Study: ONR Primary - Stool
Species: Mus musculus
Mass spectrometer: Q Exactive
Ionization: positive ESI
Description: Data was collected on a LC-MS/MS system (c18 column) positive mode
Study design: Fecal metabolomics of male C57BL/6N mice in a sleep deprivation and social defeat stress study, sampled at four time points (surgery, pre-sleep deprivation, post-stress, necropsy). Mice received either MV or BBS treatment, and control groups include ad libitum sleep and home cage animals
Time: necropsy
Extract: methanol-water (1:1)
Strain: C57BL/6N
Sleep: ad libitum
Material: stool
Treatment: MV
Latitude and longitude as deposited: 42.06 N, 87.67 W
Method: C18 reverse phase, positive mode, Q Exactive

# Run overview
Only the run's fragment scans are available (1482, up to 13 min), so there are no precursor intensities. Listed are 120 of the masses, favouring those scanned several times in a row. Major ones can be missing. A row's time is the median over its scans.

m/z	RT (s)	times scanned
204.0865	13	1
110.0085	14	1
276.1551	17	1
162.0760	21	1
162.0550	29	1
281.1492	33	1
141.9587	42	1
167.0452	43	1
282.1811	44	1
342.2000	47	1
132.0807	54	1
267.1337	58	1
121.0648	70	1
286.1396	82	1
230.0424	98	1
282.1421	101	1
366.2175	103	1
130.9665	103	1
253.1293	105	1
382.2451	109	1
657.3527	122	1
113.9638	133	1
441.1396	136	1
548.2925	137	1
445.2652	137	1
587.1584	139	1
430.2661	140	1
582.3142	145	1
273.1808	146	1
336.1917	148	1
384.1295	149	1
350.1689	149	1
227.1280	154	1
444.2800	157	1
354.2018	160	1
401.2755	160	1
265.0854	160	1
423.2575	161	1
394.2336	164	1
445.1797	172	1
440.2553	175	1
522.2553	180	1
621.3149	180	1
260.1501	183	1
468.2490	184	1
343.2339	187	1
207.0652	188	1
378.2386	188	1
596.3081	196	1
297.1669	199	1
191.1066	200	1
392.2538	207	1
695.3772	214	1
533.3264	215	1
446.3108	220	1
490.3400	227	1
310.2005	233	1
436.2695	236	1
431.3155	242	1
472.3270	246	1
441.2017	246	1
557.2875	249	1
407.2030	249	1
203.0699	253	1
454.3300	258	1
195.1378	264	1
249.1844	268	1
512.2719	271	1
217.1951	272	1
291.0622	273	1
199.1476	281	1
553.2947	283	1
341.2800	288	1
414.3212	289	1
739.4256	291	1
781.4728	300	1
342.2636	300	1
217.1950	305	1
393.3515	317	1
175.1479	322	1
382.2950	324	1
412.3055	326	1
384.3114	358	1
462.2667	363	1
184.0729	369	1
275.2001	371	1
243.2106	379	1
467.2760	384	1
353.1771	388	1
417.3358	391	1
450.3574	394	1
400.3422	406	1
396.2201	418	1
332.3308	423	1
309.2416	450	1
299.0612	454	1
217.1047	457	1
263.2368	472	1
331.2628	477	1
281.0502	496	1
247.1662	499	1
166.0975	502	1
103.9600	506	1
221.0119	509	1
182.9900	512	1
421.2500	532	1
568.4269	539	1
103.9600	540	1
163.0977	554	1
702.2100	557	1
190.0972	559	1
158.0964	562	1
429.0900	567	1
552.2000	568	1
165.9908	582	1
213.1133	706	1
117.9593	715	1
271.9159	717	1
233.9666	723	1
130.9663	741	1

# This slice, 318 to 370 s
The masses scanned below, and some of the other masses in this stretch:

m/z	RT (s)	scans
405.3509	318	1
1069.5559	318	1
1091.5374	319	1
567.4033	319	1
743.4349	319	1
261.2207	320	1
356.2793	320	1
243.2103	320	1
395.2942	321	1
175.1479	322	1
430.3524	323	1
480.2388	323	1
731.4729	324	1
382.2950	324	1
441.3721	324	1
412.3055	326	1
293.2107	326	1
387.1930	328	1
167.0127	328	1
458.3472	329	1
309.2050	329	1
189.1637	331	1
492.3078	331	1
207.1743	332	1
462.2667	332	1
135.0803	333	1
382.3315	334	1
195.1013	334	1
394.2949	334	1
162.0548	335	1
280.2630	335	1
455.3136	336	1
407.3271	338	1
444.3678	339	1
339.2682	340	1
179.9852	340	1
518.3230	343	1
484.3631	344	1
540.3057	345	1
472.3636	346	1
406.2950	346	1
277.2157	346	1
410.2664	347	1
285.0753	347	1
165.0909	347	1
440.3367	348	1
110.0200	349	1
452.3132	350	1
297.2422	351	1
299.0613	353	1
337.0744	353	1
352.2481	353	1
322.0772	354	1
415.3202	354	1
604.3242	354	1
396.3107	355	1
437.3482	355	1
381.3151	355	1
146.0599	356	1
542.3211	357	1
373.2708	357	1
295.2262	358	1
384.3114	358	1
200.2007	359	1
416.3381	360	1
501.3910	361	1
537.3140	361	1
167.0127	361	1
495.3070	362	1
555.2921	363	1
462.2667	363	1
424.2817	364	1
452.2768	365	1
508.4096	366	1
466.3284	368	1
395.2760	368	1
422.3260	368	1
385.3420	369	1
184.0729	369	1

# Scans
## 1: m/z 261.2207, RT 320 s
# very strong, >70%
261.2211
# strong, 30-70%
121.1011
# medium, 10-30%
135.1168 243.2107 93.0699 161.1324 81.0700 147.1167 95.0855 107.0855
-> The ion is C18H29O+. (p = 1.00).
Assigned peaks:
- 81.0700 C6H9+ loss of C12H20O
- 93.0699 C7H9+ loss of C11H20O
- 95.0855 C7H11+ loss of C11H18O
- 107.0855 C8H11+ loss of C10H18O
- 121.1011 C9H13+ loss of C9H16O
- 135.1168 C10H15+ loss of C8H14O
- 147.1167 C11H15+ loss of C7H14O
- 161.1324 C12H17+ loss of C6H12O
- 243.2107 C18H27+ loss of H2O
- 261.2211 C18H29O+ precursor

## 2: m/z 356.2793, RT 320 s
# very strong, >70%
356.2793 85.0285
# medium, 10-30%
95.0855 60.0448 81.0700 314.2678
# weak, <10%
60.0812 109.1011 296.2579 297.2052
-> Level 3: CAR 13:1 | C20H37NO4 | [M+H]+.
Assigned peaks:
- 60.0448 C2H6NO+
- 60.0812 C3H10N+
- 81.0700 C6H9+
- 85.0285 C4H5O2+
- 95.0855 C7H11+
- 109.1011 C8H13+
- 296.2579 C18H34NO2+ loss of C2H4O2
- 297.2052 C17H29O4+ loss of C3H9N
- 314.2678 C18H36NO3+ loss of C2H2O
- 356.2793 C20H38NO4+ precursor

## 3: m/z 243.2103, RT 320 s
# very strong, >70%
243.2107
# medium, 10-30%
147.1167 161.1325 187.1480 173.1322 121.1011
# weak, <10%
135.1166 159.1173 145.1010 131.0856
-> The ion is C18H27+. (p = 1.00).
Assigned peaks:
- 121.1011 C9H13+ loss of C9H14
- 131.0856 C10H11+ loss of C8H16
- 135.1166 C10H15+ loss of C8H12
- 145.1010 C11H13+ loss of C7H14
- 147.1167 C11H15+ loss of C7H12
- 159.1173 C12H15+ loss of C6H12
- 161.1325 C12H17+ loss of C6H10
- 173.1322 C13H17+ loss of C5H10
- 187.1480 C14H19+ loss of C4H8
- 243.2107 C18H27+ precursor

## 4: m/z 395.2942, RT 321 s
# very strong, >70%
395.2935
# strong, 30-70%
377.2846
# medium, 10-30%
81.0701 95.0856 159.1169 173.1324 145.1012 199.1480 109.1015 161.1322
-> The ion is C27H39O2+. (p = 0.99). Class: Steroids and steroid derivatives.
Assigned peaks:
- 81.0701 C6H9+
- 95.0856 C7H11+
- 109.1015 C8H13+
- 145.1012 C11H13+
- 159.1169 C12H15+
- 161.1322 C12H17+
- 173.1324 C13H17+
- 199.1480 C15H19+ loss of C12H20O2
- 377.2846 C27H37O+ loss of H2O
- 395.2935 C27H39O2+ precursor

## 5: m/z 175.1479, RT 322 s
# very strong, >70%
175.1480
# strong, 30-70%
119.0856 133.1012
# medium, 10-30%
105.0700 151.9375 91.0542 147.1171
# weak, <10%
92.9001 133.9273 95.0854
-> The ion is C13H19+. (p = 1.00).
Assigned peaks:
- 91.0542 C7H7+ loss of C6H12
- 95.0854 C7H11+ loss of C6H8
- 105.0700 C8H9+ loss of C5H10
- 119.0856 C9H11+ loss of C4H8
- 133.1012 C10H13+ loss of C3H6
- 147.1171 C11H15+ loss of C2H4
- 175.1480 C13H19+ precursor

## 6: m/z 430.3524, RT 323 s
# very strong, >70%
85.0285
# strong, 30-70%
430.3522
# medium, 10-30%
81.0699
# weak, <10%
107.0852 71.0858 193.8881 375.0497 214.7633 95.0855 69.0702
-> Best ion formula, uncertain: C24H48NO5+. (p = 0.65).
Assigned peaks:
- 69.0702 C5H9+
- 71.0858 C5H11+
- 81.0699 C6H9+
- 85.0285 C4H5O2+
- 95.0855 C7H11+
- 107.0852 C8H11+
- 430.3522 C24H48NO5+ precursor

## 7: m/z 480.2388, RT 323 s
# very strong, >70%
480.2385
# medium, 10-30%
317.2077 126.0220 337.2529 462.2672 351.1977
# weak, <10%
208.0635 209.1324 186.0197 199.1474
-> Mass differences fit C5H7NO3 to 351.1977. Formula candidates: C23H39NNaO6S+, score 0.18.

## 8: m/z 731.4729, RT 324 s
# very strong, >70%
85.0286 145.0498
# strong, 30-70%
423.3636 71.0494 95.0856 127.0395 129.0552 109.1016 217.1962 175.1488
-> Best ion formula, uncertain: C42H67O10+. (p = 0.77).
Assigned peaks:
- 71.0494 C4H7O+
- 85.0286 C4H5O2+
- 95.0856 C7H11+
- 109.1016 C8H13+
- 127.0395 C6H7O3+
- 129.0552 C6H9O3+
- 145.0498 C6H9O4+
- 175.1488 C13H19+
- 423.3636 C30H47O+

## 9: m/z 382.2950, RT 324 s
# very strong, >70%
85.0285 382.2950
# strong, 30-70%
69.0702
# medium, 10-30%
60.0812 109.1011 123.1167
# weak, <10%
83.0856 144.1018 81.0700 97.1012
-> CAR 15:2, C22H39NO4, [M+H]+; acylcarnitine by its class-specific fragments. The chain is known only by its carbons and double bonds.
Assigned peaks:
- 60.0812 C3H10N+
- 69.0702 C5H9+
- 81.0700 C6H9+
- 83.0856 C6H11+
- 85.0285 C4H5O2+
- 97.1012 C7H13+
- 109.1011 C8H13+
- 123.1167 C9H15+
- 144.1018 C7H14NO2+
- 382.2950 C22H40NO4+ precursor

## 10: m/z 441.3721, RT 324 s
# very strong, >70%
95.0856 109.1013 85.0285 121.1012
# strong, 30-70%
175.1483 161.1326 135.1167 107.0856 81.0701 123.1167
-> The ion is C30H49O2+. (p = 1.00). Class: Prenol lipids.
Assigned peaks:
- 81.0701 C6H9+
- 85.0285 C4H5O2+
- 95.0856 C7H11+
- 107.0856 C8H11+
- 109.1013 C8H13+
- 121.1012 C9H13+
- 123.1167 C9H15+
- 135.1167 C10H15+
- 161.1326 C12H17+
- 175.1483 C13H19+

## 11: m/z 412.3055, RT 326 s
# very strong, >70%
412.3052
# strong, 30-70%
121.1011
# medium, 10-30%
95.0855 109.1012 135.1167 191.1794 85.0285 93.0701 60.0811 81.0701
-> The ion is C23H42NO5+. (p = 1.00).
Assigned peaks:
- 60.0811 C3H10N+
- 81.0701 C6H9+
- 85.0285 C4H5O2+
- 93.0701 C7H9+
- 95.0855 C7H11+
- 109.1012 C8H13+
- 121.1011 C9H13+
- 135.1167 C10H15+
- 191.1794 C14H23+
- 412.3052 C23H42NO5+ precursor

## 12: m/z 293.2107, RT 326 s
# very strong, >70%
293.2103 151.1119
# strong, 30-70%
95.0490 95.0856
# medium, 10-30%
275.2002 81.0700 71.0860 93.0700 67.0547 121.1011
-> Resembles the [M+H]+ spectrum of FA 18:4 (m/z 277.2162); the precursor differs by +O. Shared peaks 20, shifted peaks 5. Formula C18H28O3, [M+H]+. Treat the relationship as a lead only.
Assigned peaks:
- 67.0547 C5H7+
- 71.0860 C5H11+
- 81.0700 C6H9+
- 93.0700 C7H9+
- 95.0490 C6H7O+ loss of C12H22O2
- 95.0856 C7H11+ loss of C11H18O3
- 121.1011 C9H13+ loss of C9H16O3
- 151.1119 C10H15O+ loss of C8H14O2
- 275.2002 C18H27O2+ loss of H2O
- 293.2103 C18H29O3+ precursor

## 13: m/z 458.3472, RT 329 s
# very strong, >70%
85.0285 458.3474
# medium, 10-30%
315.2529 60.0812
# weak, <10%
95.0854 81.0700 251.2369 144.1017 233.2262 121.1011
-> [M+H]+ of CAR 18:1;O2, C25H47NO6 (rule-based lipid annotation).
Assigned peaks:
- 60.0812 C3H10N+
- 81.0700 C6H9+
- 85.0285 C4H5O2+
- 95.0854 C7H11+
- 121.1011 C9H13+
- 144.1017 C7H14NO2+
- 233.2262 C17H29+
- 251.2369 C17H31O+
- 315.2529 C18H35O4+ loss of C7H13NO2
- 458.3474 C25H48NO6+ precursor

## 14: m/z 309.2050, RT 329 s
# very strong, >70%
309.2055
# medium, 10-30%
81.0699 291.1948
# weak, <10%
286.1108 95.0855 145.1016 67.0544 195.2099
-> Best ion formula, uncertain: C18H29O4+. (p = 0.65).
Assigned peaks:
- 67.0544 C5H7+
- 81.0699 C6H9+
- 95.0855 C7H11+
- 145.1016 C11H13+ loss of C7H16O4
- 195.2099 C14H27+ loss of C4H2O4
- 291.1948 C18H27O3+ loss of H2O
- 309.2055 C18H29O4+ precursor

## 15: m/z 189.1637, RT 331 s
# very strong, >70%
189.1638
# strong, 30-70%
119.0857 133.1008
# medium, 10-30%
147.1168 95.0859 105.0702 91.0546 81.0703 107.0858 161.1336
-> The ion is C14H21+. (p = 1.00).
Assigned peaks:
- 81.0703 C6H9+ loss of C8H12
- 91.0546 C7H7+ loss of C7H14
- 95.0859 C7H11+ loss of C7H10
- 105.0702 C8H9+ loss of C6H12
- 107.0858 C8H11+ loss of C6H10
- 119.0857 C9H11+ loss of C5H10
- 133.1008 C10H13+ loss of C4H8
- 147.1168 C11H15+ loss of C3H6
- 189.1638 C14H21+ precursor

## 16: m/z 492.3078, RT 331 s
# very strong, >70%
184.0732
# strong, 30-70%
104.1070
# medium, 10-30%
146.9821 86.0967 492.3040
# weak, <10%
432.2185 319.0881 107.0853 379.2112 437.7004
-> Tentatively the lipid LPC 16:2 (C24H46NO7P, [M+H]+). (p = 0.64).
Assigned peaks:
- 86.0967 C5H12N+
- 104.1070 C5H14NO+
- 107.0853 C8H11+
- 184.0732 C5H15NO4P+
- 492.3040 C24H47NO7P+ precursor

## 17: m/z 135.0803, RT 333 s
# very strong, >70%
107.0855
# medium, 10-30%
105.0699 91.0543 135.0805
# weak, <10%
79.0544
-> The ion is C9H11O+. (p = 1.00). Class: Benzene and substituted derivatives.
Assigned peaks:
- 79.0544 C6H7+ loss of C3H4O
- 91.0543 C7H7+ loss of C2H4O
- 105.0699 C8H9+ loss of CH2O
- 107.0855 C8H11+ loss of CO
- 135.0805 C9H11O+ precursor

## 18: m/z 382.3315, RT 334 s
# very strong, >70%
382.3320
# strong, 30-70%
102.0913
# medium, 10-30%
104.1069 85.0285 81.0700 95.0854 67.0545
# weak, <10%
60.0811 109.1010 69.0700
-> The ion is C23H44NO3+. (p = 1.00). Class: Fatty Acyls.
Assigned peaks:
- 60.0811 C3H10N+
- 67.0545 C5H7+
- 69.0700 C5H9+
- 81.0700 C6H9+
- 85.0285 C4H5O2+
- 95.0854 C7H11+
- 102.0913 C5H12NO+
- 104.1069 C5H14NO+
- 109.1010 C8H13+
- 382.3320 C23H44NO3+ precursor

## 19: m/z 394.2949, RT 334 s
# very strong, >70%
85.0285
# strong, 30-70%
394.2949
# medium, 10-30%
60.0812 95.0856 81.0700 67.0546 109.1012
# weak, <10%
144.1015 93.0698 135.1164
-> Fragments are those of a acylcarnitine. Mass fits CAR 16:3, C23H39NO4, as [M+H]+. The chain is known only by its carbons and double bonds.
Assigned peaks:
- 60.0812 C3H10N+
- 67.0546 C5H7+
- 81.0700 C6H9+
- 85.0285 C4H5O2+
- 93.0698 C7H9+
- 95.0856 C7H11+
- 109.1012 C8H13+
- 135.1164 C10H15+
- 144.1015 C7H14NO2+
- 394.2949 C23H40NO4+ precursor

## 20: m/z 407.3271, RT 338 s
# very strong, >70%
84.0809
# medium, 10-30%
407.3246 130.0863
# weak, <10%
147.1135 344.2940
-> C24H43N2O3+; most likely C24H42N2O3 as [M+H]+. No structure assigned. (p = 0.98).
Assigned peaks:
- 84.0809 C5H10N+
- 130.0863 C6H12NO2+
- 147.1135 C6H15N2O2+
- 344.2940 C23H38NO+ loss of CH5NO2
- 407.3246 C24H43N2O3+ precursor

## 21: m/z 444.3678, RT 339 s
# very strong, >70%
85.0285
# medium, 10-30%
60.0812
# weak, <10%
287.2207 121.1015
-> Fragments are those of a acylcarnitine. Mass fits CAR 18:0;O, C25H49NO5, as [M+H]+.
Assigned peaks:
- 60.0812 C3H10N+
- 85.0285 C4H5O2+
- 121.1015 C9H13+
- 287.2207 C16H31O4+ loss of C9H19NO

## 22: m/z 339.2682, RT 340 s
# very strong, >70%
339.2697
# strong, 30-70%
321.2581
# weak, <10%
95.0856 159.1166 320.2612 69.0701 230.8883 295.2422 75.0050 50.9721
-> Best ion formula, uncertain: C24H35O+. (p = 0.85).
Candidates for C24H34O [M+H]+, with the chance of each:
- C=CCC12CCC(C=C)CC1=CCC1C3CCCC(=O)C3(C)CCC12, p=0.17
- CC1(C)C=CC(C)(C)C=C2C(=C1)CCC1C2CCC2(C)C(=O)CCC12, p=0.09
- C=C1CC2(C)C(CCC23OCCC3=CC)C2CCC3=CCCCC3C12, p=0.05
- not listed, p=0.69
Assigned peaks:
- 69.0701 C5H9+
- 95.0856 C7H11+
- 159.1166 C12H15+ loss of C12H20O
- 295.2422 C22H31+ loss of C2H4O
- 321.2581 C24H33+ loss of H2O
- 339.2697 C24H35O+ precursor

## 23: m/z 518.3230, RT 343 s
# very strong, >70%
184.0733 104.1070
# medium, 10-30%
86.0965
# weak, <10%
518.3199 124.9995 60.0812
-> LPC 18:3, C26H48NO7P, [M+H]+; lysophosphatidylcholine by its class-specific fragments. Double-bond position and branching are not determined.
Assigned peaks:
- 60.0812 C3H10N+
- 86.0965 C5H12N+
- 104.1070 C5H14NO+
- 124.9995 C2H6O4P+
- 184.0733 C5H15NO4P+
- 518.3199 C26H49NO7P+ precursor

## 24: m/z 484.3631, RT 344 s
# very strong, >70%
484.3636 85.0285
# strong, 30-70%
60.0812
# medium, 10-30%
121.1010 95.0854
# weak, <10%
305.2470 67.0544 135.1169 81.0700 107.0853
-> [M+H]+ of CAR 20:2;O2, C27H49NO6 (rule-based lipid annotation).
Assigned peaks:
- 60.0812 C3H10N+
- 67.0544 C5H7+
- 81.0700 C6H9+
- 85.0285 C4H5O2+
- 95.0854 C7H11+
- 107.0853 C8H11+
- 121.1010 C9H13+
- 135.1169 C10H15+
- 305.2470 C20H33O2+ loss of C7H17NO4
- 484.3636 C27H50NO6+ precursor

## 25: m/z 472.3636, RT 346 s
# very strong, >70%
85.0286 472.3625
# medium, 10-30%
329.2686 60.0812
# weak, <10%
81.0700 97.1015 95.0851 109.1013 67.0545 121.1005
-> Level 3: CAR 19:1;O2 | C26H49NO6 | [M+H]+.
Assigned peaks:
- 60.0812 C3H10N+
- 67.0545 C5H7+
- 81.0700 C6H9+
- 85.0286 C4H5O2+
- 95.0851 C7H11+
- 97.1015 C7H13+
- 109.1013 C8H13+
- 121.1005 C9H13+
- 329.2686 C19H37O4+ loss of C7H13NO2
- 472.3625 C26H50NO6+ precursor

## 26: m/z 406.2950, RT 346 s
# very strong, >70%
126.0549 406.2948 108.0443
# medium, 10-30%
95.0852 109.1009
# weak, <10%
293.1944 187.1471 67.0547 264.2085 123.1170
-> C24H40NO4+; most likely C24H39NO4 as [M+H]+. No structure assigned. (p = 0.86).
Assigned peaks:
- 67.0547 C5H7+
- 95.0852 C7H11+
- 108.0443 C6H6NO+
- 109.1009 C8H13+
- 123.1170 C9H15+
- 126.0549 C6H8NO2+
- 187.1471 C14H19+
- 406.2948 C24H40NO4+ precursor

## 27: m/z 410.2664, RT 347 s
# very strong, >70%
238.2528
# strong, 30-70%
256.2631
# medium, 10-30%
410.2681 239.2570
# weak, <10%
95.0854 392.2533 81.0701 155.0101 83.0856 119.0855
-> [M+H]+ of LPE O-14:1, C19H40NO6P. (p = 0.92).
Assigned peaks:
- 81.0701 C6H9+
- 83.0856 C6H11+
- 95.0854 C7H11+
- 119.0855 C9H11+
- 155.0101 C3H8O5P+
- 238.2528 C16H32N+ loss of C3H9O6P
- 256.2631 C16H34NO+ loss of C3H7O5P
- 410.2681 C19H41NO6P+ precursor

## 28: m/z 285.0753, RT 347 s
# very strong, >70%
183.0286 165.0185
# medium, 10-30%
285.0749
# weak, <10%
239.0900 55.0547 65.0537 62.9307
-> The ion is C16H13O5+. (p = 0.92).
Assigned peaks:
- 55.0547 C4H7+
- 165.0185 C8H5O4+ loss of C8H8O
- 183.0286 C8H7O5+ loss of C8H6
- 285.0749 C16H13O5+ precursor

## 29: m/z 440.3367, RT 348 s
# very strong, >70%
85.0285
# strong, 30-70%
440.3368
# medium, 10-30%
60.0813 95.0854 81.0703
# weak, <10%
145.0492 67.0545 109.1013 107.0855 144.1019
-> Fragments are those of a acylcarnitine. Mass fits CAR 18:2;O, C25H45NO5, as [M+H]+. Only the carbons, unsaturation and extra oxygens of the chain are known.
Assigned peaks:
- 60.0813 C3H10N+
- 67.0545 C5H7+
- 81.0703 C6H9+
- 85.0285 C4H5O2+
- 95.0854 C7H11+
- 107.0855 C8H11+
- 109.1013 C8H13+
- 144.1019 C7H14NO2+
- 145.0492 C6H9O4+
- 440.3368 C25H46NO5+ precursor

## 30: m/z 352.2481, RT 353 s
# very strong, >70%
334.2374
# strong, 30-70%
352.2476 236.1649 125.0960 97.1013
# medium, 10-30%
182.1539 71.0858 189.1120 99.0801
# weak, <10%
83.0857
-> The ion is C20H34NO4+. (p = 0.99). Class: Fatty Acyls.
Assigned peaks:
- 71.0858 C5H11+
- 83.0857 C6H11+
- 97.1013 C7H13+
- 99.0801 C6H11O+
- 125.0960 C8H13O+
- 182.1539 C11H20NO+ loss of C9H14O3
- 189.1120 C9H17O4+ loss of C11H17N
- 236.1649 C14H22NO2+ loss of C6H12O2
- 334.2374 C20H32NO3+ loss of H2O
- 352.2476 C20H34NO4+ precursor

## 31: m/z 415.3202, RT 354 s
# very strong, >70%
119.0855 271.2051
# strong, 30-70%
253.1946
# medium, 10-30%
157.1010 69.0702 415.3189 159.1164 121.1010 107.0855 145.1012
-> C27H42O3, [M+H]+: diosgenin or an isomer (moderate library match). CC1CCC2(OC1)OC1CC3C4CC=C5CC(O)CCC5(C)C4CCC3(C)C1C2C. Compound class: Prenol lipids.
Assigned peaks:
- 107.0855 C8H11+
- 119.0855 C9H11+
- 121.1010 C9H13+
- 145.1012 C11H13+
- 157.1010 C12H13+
- 159.1164 C12H15+
- 253.1946 C19H25+ loss of C8H18O3
- 271.2051 C19H27O+ loss of C8H16O2
- 415.3189 C27H43O3+ precursor

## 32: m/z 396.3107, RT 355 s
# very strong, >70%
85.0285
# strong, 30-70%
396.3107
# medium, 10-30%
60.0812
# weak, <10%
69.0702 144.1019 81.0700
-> CAR 16:2, C23H41NO4, [M+H]+; acylcarnitine by its class-specific fragments.
Assigned peaks:
- 60.0812 C3H10N+
- 69.0702 C5H9+
- 81.0700 C6H9+
- 85.0285 C4H5O2+
- 144.1019 C7H14NO2+
- 396.3107 C23H42NO4+ precursor

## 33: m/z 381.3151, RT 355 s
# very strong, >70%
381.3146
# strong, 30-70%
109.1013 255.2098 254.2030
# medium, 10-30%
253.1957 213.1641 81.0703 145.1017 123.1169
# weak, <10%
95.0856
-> The ion is C27H41O+. (p = 1.00). Class: Steroids and steroid derivatives.
Assigned peaks:
- 81.0703 C6H9+
- 95.0856 C7H11+
- 109.1013 C8H13+
- 123.1169 C9H15+
- 145.1017 C11H13+
- 213.1641 C16H21+ loss of C11H20O
- 253.1957 C19H25+ loss of C8H16O
- 254.2030 C19H26+•
- 255.2098 C19H27+ loss of C8H14O
- 381.3146 C27H41O+ precursor

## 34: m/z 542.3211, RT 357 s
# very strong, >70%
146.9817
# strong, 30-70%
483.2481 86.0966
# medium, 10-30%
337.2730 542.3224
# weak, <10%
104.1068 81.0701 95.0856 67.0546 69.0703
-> C26H50NNaO7P+; most likely C26H50NO7P as [M+Na]+. No structure assigned. (p = 0.97).
Assigned peaks:
- 67.0546 C5H7+
- 69.0703 C5H9+
- 81.0701 C6H9+
- 86.0966 C5H12N+
- 95.0856 C7H11+
- 104.1068 C5H14NO+
- 146.9817 C2H5NaO4P+
- 337.2730 C21H37O3+
- 483.2481 C23H41NaO7P+ loss of C3H9N
- 542.3224 C26H50NNaO7P+ precursor

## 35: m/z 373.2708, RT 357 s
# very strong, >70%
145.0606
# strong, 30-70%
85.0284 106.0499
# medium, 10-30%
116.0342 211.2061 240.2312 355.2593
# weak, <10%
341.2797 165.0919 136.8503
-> Tentatively CCCCCCCCCCCCCC(=O)NCC(=O)NC(CO)C(=O)O or a related isomer (C19H36N2O5, [M+H]+). (p = 0.60).
Assigned peaks:
- 85.0284 C4H5O2+
- 106.0499 C3H8NO3+
- 116.0342 C4H6NO3+
- 145.0606 C5H9N2O3+
- 165.0919 C10H13O2+
- 211.2061 C14H27O+ loss of C5H10N2O4
- 240.2312 C15H30NO+ loss of C4H7NO4
- 355.2593 C19H35N2O4+ loss of H2O

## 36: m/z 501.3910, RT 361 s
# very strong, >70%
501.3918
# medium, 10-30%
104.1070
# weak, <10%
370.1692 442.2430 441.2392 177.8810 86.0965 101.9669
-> Low-mass fragments fit 104.1070 C5H14NO+, 86.0965 C5H12N+.

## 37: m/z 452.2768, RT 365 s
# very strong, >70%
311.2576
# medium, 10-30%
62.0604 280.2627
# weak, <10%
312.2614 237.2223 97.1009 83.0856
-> Lipid: LPE 16:1 (C21H42NO7P, [M+H]+).
Assigned peaks:
- 62.0604 C2H8NO+
- 83.0856 C6H11+
- 97.1009 C7H13+
- 280.2627 C18H34NO+ loss of C3H9O6P
- 311.2576 C19H35O3+ loss of C2H8NO4P

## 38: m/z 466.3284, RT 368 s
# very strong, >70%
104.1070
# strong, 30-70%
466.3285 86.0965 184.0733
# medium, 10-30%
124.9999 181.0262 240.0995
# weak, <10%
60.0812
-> [M+H]+ of LPC O-15:1, C23H48NO6P. (p = 0.98).
Assigned peaks:
- 60.0812 C3H10N+
- 86.0965 C5H12N+
- 104.1070 C5H14NO+
- 124.9999 C2H6O4P+
- 181.0262 C5H10O5P+
- 184.0733 C5H15NO4P+
- 240.0995 C8H19NO5P+
- 466.3285 C23H49NO6P+ precursor

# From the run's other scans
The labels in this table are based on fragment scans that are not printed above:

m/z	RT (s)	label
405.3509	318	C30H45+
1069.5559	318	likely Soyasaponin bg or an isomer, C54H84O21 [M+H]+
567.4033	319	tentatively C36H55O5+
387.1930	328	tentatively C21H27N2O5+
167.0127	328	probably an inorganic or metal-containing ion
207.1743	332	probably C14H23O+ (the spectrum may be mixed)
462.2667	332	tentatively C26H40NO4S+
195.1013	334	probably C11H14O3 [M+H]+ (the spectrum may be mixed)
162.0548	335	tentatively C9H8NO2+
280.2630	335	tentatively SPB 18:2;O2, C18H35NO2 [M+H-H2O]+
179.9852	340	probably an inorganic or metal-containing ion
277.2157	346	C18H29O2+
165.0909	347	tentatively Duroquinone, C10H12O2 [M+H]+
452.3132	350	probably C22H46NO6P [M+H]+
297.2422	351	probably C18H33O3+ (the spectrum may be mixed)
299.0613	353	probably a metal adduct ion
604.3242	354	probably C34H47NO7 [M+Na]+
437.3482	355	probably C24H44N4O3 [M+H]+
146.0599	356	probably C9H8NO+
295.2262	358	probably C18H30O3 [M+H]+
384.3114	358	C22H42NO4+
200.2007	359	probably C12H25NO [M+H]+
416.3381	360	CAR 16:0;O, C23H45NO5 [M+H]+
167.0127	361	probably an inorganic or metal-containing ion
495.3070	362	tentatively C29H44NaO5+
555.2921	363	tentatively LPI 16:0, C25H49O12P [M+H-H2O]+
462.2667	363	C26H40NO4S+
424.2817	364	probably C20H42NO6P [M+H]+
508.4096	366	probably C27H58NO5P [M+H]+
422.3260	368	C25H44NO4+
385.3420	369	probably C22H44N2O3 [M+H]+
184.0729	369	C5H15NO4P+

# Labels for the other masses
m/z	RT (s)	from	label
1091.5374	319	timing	probably [M+Na]+ of the molecule that gives 1069.5559 (likely Soyasaponin bg or an isomer)
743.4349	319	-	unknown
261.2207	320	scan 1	C18H29O+
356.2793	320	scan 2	CAR 13:1, C20H37NO4 [M+H]+
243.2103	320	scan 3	C18H27+
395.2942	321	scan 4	C27H39O2+
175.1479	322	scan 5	C13H19+
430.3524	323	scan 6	tentatively C24H48NO5+
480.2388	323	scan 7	unknown
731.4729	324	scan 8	tentatively C42H67O10+
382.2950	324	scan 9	CAR 15:2, C22H39NO4 [M+H]+
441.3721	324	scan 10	C30H49O2+
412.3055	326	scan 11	C23H42NO5+
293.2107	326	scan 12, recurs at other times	probably C18H28O3 [M+H]+ (perhaps background, or a peak's tail)
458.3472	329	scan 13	CAR 18:1;O2, C25H47NO6 [M+H]+
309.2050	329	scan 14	tentatively C18H29O4+
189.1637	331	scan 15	C14H21+
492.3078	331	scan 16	tentatively LPC 16:2, C24H46NO7P [M+H]+
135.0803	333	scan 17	C9H11O+
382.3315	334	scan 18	C23H44NO3+
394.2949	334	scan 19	CAR 16:3, C23H39NO4 [M+H]+
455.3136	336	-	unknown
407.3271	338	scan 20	probably C24H42N2O3 [M+H]+
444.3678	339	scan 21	CAR 18:0;O, C25H49NO5 [M+H]+
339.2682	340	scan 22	tentatively C24H35O+
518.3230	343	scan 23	LPC 18:3, C26H48NO7P [M+H]+
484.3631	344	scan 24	CAR 20:2;O2, C27H49NO6 [M+H]+
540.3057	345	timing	probably [M+Na]+ of the molecule that gives 518.3230 (LPC 18:3)
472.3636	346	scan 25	CAR 19:1;O2, C26H49NO6 [M+H]+
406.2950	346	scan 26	probably C24H39NO4 [M+H]+
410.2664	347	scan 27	LPE O-14:1, C19H40NO6P [M+H]+
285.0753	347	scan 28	C16H13O5+
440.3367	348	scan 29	CAR 18:2;O, C25H45NO5 [M+H]+
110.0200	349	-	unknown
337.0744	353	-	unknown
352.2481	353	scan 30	C20H34NO4+
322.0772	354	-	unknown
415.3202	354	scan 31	tentatively diosgenin or an isomer, C27H42O3 [M+H]+
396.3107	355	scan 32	CAR 16:2, C23H41NO4 [M+H]+
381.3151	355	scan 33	C27H41O+
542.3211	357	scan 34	probably C26H50NO7P [M+Na]+
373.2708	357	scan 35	tentatively CCCCCCCCCCCCCC(=O)NCC(=O)NC(CO)C(=O)O or an isomer, C19H36N2O5 [M+H]+
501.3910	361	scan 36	unknown
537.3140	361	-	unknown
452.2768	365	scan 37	LPE 16:1, C21H42NO7P [M+H]+
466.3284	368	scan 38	LPC O-15:1, C23H48NO6P [M+H]+
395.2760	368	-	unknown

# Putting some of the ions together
- At 318 s, 2 masses probably come from one molecule, likely Soyasaponin bg or an isomer (C54H84O21): 1069.5559 [M+H]+ and 1091.5374 [M+Na]+.
- At 343 s, 2 masses probably come from one molecule, LPC 18:3 (C26H48NO7P): 518.3230 [M+H]+ and 540.3057 [M+Na]+.